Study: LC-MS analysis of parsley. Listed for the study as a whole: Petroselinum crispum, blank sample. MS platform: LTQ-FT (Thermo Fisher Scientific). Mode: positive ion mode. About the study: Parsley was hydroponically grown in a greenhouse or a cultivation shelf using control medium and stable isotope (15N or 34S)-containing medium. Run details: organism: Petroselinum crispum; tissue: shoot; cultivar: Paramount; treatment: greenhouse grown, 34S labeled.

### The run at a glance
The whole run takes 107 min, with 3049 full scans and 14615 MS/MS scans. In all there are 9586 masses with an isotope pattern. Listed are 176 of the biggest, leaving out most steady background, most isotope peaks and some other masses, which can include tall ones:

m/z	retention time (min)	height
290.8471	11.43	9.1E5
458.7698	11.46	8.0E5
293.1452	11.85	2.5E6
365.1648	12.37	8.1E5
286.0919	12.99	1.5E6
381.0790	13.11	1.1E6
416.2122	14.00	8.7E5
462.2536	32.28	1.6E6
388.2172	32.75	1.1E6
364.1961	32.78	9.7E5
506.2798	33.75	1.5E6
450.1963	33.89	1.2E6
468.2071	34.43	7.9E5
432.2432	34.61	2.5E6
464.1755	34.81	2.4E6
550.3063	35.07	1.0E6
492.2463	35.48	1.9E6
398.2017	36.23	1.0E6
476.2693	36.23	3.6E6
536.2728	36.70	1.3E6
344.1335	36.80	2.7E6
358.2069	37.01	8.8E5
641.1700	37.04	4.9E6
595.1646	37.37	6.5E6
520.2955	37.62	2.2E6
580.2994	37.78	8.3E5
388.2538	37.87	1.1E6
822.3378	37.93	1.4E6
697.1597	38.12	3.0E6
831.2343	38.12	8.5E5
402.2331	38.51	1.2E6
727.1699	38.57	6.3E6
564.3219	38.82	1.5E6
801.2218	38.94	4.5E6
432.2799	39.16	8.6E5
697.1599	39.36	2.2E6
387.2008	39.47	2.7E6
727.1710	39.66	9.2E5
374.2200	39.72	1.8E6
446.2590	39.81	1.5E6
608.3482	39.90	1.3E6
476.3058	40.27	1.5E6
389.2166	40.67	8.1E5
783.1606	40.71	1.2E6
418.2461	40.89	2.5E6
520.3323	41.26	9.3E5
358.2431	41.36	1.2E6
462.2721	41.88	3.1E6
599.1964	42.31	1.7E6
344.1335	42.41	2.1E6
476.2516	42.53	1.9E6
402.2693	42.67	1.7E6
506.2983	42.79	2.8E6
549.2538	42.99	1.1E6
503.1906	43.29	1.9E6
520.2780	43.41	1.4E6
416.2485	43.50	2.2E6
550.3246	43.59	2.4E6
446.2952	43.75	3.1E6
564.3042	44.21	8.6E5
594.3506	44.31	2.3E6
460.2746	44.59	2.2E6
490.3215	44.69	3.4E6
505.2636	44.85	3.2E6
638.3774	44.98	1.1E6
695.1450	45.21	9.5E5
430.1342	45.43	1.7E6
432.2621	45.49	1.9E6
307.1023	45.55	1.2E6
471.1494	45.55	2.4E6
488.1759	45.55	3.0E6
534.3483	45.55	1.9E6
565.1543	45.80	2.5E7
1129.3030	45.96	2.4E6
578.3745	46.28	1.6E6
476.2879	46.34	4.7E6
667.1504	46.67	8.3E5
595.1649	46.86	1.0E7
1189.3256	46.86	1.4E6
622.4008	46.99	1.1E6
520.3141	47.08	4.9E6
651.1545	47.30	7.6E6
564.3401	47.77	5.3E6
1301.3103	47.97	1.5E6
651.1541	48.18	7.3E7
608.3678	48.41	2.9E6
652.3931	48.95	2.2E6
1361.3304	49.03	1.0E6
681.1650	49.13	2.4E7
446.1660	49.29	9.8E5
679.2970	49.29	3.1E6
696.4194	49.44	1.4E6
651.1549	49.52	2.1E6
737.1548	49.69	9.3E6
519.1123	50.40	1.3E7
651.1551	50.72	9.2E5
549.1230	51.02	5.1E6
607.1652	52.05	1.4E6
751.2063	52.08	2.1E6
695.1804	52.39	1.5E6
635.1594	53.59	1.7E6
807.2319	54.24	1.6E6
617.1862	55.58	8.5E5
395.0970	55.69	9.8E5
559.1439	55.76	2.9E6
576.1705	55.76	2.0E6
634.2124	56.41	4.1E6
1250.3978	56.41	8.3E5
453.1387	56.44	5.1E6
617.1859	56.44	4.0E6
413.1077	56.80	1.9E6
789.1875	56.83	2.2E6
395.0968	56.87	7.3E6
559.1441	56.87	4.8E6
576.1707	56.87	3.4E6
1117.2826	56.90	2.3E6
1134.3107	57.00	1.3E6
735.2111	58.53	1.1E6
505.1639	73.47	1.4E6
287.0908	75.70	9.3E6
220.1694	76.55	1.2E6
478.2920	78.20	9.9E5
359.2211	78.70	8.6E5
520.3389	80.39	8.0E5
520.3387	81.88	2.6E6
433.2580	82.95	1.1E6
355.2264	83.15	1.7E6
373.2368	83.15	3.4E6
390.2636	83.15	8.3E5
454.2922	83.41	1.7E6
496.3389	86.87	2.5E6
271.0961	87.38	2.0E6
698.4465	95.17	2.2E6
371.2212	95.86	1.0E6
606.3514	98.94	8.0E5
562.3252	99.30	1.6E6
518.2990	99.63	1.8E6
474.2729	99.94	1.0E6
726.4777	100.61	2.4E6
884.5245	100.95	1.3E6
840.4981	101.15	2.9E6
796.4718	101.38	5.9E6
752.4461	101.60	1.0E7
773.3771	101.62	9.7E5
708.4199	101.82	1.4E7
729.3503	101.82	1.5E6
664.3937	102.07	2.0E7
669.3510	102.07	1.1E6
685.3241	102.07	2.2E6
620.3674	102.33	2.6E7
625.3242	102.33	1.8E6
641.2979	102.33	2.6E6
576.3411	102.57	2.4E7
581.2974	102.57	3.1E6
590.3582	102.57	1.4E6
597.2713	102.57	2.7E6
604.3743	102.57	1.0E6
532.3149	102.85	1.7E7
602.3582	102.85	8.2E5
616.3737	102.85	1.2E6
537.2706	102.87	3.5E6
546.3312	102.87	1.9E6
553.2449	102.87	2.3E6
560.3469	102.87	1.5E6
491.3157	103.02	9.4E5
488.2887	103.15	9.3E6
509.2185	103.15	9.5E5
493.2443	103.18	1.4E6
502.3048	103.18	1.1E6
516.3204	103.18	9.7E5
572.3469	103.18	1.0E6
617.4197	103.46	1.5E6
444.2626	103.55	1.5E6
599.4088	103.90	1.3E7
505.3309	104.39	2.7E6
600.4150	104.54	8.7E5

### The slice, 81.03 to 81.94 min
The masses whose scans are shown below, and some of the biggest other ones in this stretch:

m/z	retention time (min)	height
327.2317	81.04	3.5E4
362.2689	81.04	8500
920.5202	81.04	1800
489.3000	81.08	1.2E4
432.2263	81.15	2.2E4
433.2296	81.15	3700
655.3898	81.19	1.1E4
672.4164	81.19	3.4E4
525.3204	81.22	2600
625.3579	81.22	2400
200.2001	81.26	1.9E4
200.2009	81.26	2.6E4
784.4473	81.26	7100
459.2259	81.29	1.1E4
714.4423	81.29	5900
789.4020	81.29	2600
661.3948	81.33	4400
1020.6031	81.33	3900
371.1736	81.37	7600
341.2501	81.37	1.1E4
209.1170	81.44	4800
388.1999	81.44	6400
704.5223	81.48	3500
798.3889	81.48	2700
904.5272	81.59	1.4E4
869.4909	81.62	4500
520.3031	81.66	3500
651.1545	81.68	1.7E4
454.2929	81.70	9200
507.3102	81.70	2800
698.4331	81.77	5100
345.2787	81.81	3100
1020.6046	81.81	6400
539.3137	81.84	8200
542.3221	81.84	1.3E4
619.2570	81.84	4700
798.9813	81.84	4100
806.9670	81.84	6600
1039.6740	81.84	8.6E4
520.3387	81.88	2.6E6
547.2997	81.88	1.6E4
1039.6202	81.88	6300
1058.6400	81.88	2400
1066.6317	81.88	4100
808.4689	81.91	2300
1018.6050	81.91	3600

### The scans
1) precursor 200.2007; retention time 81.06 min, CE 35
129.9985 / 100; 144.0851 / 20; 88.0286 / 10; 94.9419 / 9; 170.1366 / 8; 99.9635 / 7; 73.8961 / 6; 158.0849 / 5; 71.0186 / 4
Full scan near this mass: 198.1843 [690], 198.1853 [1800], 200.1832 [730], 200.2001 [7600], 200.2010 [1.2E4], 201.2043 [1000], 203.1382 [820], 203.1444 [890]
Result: Tentative composition C12H26NO+. Some main peaks are unassigned, so the spectrum may be mixed.

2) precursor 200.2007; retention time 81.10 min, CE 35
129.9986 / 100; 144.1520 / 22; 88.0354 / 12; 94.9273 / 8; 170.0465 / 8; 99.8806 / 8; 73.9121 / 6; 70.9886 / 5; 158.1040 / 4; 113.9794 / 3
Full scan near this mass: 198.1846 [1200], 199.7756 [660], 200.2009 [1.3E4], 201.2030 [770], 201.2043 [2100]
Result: Tentative composition C12H26NO+. Some main peaks are unassigned, so the spectrum may be mixed.

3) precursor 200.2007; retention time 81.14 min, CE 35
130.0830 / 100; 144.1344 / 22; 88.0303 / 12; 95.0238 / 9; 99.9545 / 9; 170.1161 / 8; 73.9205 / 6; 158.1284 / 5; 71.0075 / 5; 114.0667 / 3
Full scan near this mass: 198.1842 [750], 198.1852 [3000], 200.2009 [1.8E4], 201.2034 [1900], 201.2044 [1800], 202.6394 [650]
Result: Tentative composition C12H26NO+. A better scan would help confirm this. Some main peaks are unassigned, so the spectrum may be mixed.

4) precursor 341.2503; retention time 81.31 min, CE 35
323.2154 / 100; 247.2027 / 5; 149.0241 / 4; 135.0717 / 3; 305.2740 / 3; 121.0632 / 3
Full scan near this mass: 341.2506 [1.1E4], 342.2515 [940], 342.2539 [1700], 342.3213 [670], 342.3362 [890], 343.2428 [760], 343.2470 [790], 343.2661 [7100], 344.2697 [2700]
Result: Tentative composition C20H37O2S+. A better scan would help confirm this. Some main peaks are unassigned, so the spectrum may be mixed.

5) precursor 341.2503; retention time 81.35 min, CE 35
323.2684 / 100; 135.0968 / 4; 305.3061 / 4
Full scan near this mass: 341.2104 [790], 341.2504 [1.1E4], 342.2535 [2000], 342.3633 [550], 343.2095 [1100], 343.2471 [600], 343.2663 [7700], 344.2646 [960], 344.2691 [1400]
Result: Tentative composition C20H37O2S+. A better scan would help confirm this. Some main peaks are unassigned, so the spectrum may be mixed.

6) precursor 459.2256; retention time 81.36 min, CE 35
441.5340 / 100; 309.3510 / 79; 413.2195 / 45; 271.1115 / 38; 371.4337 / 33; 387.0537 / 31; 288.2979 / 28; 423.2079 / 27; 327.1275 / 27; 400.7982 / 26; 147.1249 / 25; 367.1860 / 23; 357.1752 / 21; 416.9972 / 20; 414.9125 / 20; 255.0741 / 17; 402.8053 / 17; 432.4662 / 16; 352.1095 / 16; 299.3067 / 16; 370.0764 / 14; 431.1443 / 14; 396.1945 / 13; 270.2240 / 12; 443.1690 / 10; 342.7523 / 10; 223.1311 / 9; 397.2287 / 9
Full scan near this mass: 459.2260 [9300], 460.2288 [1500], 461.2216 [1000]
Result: Mass differences fit CH2O2 to 413.2195. Formula: undetermined. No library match.

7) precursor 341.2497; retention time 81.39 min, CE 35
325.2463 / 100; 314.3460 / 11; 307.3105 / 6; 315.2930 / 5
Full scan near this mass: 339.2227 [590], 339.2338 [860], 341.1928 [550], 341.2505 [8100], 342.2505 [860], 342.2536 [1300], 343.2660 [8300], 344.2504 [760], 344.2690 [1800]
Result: Tentative composition C20H37O2S+. A better scan would help confirm this. Some main peaks are unassigned, so the spectrum may be mixed.

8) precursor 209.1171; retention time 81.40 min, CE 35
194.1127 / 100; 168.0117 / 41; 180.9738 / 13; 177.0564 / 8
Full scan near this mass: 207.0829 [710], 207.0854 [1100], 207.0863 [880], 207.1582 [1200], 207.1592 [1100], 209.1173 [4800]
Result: Tentative composition C12H17O3+. Some main peaks are unassigned, so the spectrum may be mixed.

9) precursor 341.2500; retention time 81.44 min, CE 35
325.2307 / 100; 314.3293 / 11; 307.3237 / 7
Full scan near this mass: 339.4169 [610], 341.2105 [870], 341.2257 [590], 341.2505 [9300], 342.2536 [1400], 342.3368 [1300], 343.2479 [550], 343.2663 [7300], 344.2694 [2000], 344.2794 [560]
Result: Tentative composition C20H37O2S+. A better scan would help confirm this. Some main peaks are unassigned, so the spectrum may be mixed.

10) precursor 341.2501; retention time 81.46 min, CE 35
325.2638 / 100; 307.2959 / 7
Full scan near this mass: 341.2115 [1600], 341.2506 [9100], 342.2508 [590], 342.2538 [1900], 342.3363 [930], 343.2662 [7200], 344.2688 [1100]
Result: Tentative composition C20H37O2S+. A better scan would help confirm this. Some main peaks are unassigned, so the spectrum may be mixed.

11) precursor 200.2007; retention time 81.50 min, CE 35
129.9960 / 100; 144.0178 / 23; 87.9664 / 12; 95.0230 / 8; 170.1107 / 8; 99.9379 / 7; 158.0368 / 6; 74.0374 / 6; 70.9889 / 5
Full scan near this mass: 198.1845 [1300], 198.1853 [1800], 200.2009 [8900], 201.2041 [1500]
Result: Tentative composition C12H26NO+. Some main peaks are unassigned, so the spectrum may be mixed.

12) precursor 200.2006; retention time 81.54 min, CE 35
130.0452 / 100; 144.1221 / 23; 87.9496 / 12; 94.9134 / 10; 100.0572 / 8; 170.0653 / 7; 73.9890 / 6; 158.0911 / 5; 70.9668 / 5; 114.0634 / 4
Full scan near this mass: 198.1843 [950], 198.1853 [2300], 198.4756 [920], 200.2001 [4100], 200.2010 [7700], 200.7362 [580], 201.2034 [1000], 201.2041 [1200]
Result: Tentative composition C12H26NO+. Some main peaks are unassigned, so the spectrum may be mixed.

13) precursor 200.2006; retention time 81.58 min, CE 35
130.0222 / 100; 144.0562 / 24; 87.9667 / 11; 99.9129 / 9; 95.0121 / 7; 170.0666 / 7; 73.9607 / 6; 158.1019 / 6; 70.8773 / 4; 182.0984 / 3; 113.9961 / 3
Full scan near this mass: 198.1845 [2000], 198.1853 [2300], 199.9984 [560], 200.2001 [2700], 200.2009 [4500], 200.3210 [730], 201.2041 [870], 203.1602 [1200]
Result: Tentative composition C12H26NO+. Some main peaks are unassigned, so the spectrum may be mixed.

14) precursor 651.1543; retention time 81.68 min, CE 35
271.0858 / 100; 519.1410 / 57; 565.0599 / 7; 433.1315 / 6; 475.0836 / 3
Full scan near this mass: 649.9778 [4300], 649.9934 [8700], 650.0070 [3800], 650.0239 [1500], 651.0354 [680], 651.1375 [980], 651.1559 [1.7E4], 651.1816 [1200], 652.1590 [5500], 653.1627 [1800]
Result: Composition C29H31O17+; not identified further. A better scan would help confirm this. Some main peaks are unassigned, so the spectrum may be mixed.

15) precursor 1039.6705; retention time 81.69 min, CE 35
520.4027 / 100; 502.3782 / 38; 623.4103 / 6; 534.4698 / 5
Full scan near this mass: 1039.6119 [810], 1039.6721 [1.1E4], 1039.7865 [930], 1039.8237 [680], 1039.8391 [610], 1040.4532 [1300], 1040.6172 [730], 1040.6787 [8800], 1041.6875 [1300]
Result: Tentative composition C52H101N2O14P2+. Another ion of the same compound would help confirm this. Some main peaks are unassigned, so the spectrum may be mixed.

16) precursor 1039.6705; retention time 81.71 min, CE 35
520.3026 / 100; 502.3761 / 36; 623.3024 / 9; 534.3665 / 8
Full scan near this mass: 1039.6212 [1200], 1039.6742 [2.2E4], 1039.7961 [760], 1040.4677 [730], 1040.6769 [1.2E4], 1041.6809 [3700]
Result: Tentative composition C52H101N2O14P2+. Another ion of the same compound would help confirm this. Some main peaks are unassigned, so the spectrum may be mixed.

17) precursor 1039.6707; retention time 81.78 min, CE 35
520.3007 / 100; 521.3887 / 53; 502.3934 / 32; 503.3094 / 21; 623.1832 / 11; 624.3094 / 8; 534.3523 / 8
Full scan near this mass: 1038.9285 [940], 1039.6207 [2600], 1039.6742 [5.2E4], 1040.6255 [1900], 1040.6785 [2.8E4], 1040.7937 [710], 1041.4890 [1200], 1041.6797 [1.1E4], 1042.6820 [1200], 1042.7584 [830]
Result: Composition C52H101N2O14P2+; not identified further. Another ion of the same compound would help confirm this. Some main peaks are unassigned, so the spectrum may be mixed.

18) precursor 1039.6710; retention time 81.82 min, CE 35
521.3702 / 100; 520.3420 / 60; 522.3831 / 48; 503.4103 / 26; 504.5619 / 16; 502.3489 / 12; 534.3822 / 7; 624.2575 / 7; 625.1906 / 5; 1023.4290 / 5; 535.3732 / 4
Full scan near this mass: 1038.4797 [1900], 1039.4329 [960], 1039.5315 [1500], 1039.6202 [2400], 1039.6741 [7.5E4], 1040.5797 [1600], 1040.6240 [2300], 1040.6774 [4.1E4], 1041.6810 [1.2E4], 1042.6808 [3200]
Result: Composition C52H101N2O14P2+; not identified further. Another ion of the same compound would help confirm this. Some main peaks are unassigned, so the spectrum may be mixed.

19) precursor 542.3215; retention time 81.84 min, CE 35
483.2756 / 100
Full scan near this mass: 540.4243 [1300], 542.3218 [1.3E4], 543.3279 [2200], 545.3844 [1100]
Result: Composition C26H50NNaO7P+; not identified further. Another ion of the same compound would help confirm this.

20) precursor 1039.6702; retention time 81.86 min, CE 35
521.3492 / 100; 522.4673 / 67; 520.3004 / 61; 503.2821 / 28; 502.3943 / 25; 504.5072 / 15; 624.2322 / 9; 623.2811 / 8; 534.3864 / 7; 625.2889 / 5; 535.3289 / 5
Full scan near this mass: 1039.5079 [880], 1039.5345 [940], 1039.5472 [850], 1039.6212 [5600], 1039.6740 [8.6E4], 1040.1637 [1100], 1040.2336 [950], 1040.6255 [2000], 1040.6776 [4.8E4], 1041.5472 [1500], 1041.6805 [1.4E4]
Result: Tentative composition C52H101N2O14P2+. Another ion of the same compound would help confirm this. Some main peaks are unassigned, so the spectrum may be mixed.

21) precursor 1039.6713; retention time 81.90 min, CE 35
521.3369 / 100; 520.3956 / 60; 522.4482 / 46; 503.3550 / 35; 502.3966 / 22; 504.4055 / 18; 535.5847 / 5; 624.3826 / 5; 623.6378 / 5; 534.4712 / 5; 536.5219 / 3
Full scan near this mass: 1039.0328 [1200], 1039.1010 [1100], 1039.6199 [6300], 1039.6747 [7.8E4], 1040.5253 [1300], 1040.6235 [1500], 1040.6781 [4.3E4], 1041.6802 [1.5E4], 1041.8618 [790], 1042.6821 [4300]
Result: Composition C52H101N2O14P2+; not identified further. Another ion of the same compound would help confirm this. Some main peaks are unassigned, so the spectrum may be mixed.

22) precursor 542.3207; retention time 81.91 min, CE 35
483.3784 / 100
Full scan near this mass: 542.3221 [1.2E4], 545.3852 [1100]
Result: Composition C26H50NNaO7P+; not identified further. Another ion of the same compound would help confirm this. Some main peaks are unassigned, so the spectrum may be mixed.

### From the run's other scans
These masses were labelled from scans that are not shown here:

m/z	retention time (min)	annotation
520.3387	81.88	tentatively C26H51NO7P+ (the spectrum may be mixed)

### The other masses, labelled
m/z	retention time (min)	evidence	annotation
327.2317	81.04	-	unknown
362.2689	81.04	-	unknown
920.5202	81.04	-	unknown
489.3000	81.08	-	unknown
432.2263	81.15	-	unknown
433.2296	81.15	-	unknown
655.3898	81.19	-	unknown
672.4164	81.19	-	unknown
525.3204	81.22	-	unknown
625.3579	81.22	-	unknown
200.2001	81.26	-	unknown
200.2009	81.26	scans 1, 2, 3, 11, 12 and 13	tentatively C12H26NO+ (the spectrum may be mixed)
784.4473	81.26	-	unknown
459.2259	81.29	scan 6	unknown
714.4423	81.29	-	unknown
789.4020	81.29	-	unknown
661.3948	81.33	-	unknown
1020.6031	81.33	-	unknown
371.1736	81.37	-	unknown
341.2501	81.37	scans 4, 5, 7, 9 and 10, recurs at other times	tentatively C20H37O2S+ (the spectrum may be mixed) (perhaps background, or a peak's tail)
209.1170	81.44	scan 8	tentatively C12H17O3+ (the spectrum may be mixed)
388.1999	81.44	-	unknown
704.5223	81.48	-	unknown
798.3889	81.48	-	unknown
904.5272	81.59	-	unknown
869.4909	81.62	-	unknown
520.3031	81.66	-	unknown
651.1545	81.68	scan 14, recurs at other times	probably C29H31O17+ (the spectrum may be mixed) (perhaps background, or a peak's tail)
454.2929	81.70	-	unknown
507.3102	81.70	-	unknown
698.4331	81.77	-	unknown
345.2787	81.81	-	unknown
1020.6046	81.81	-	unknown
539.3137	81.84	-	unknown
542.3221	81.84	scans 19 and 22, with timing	probably [M+Na]+ of the molecule that gives 520.3387 (tentatively C26H50NO7P)
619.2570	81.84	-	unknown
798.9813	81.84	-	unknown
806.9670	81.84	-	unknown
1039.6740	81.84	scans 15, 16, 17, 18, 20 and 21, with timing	probably [2M+H]+ of the molecule that gives 520.3387 (tentatively C26H50NO7P)
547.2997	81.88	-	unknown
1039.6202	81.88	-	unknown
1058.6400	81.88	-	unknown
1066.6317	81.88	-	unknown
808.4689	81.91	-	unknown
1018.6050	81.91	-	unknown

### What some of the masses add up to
- At 81.88 min, 3 masses probably come from one molecule, C26H50NO7P: 520.3387 [M+H]+, 542.3221 [M+Na]+ and 1039.6740 [2M+H]+.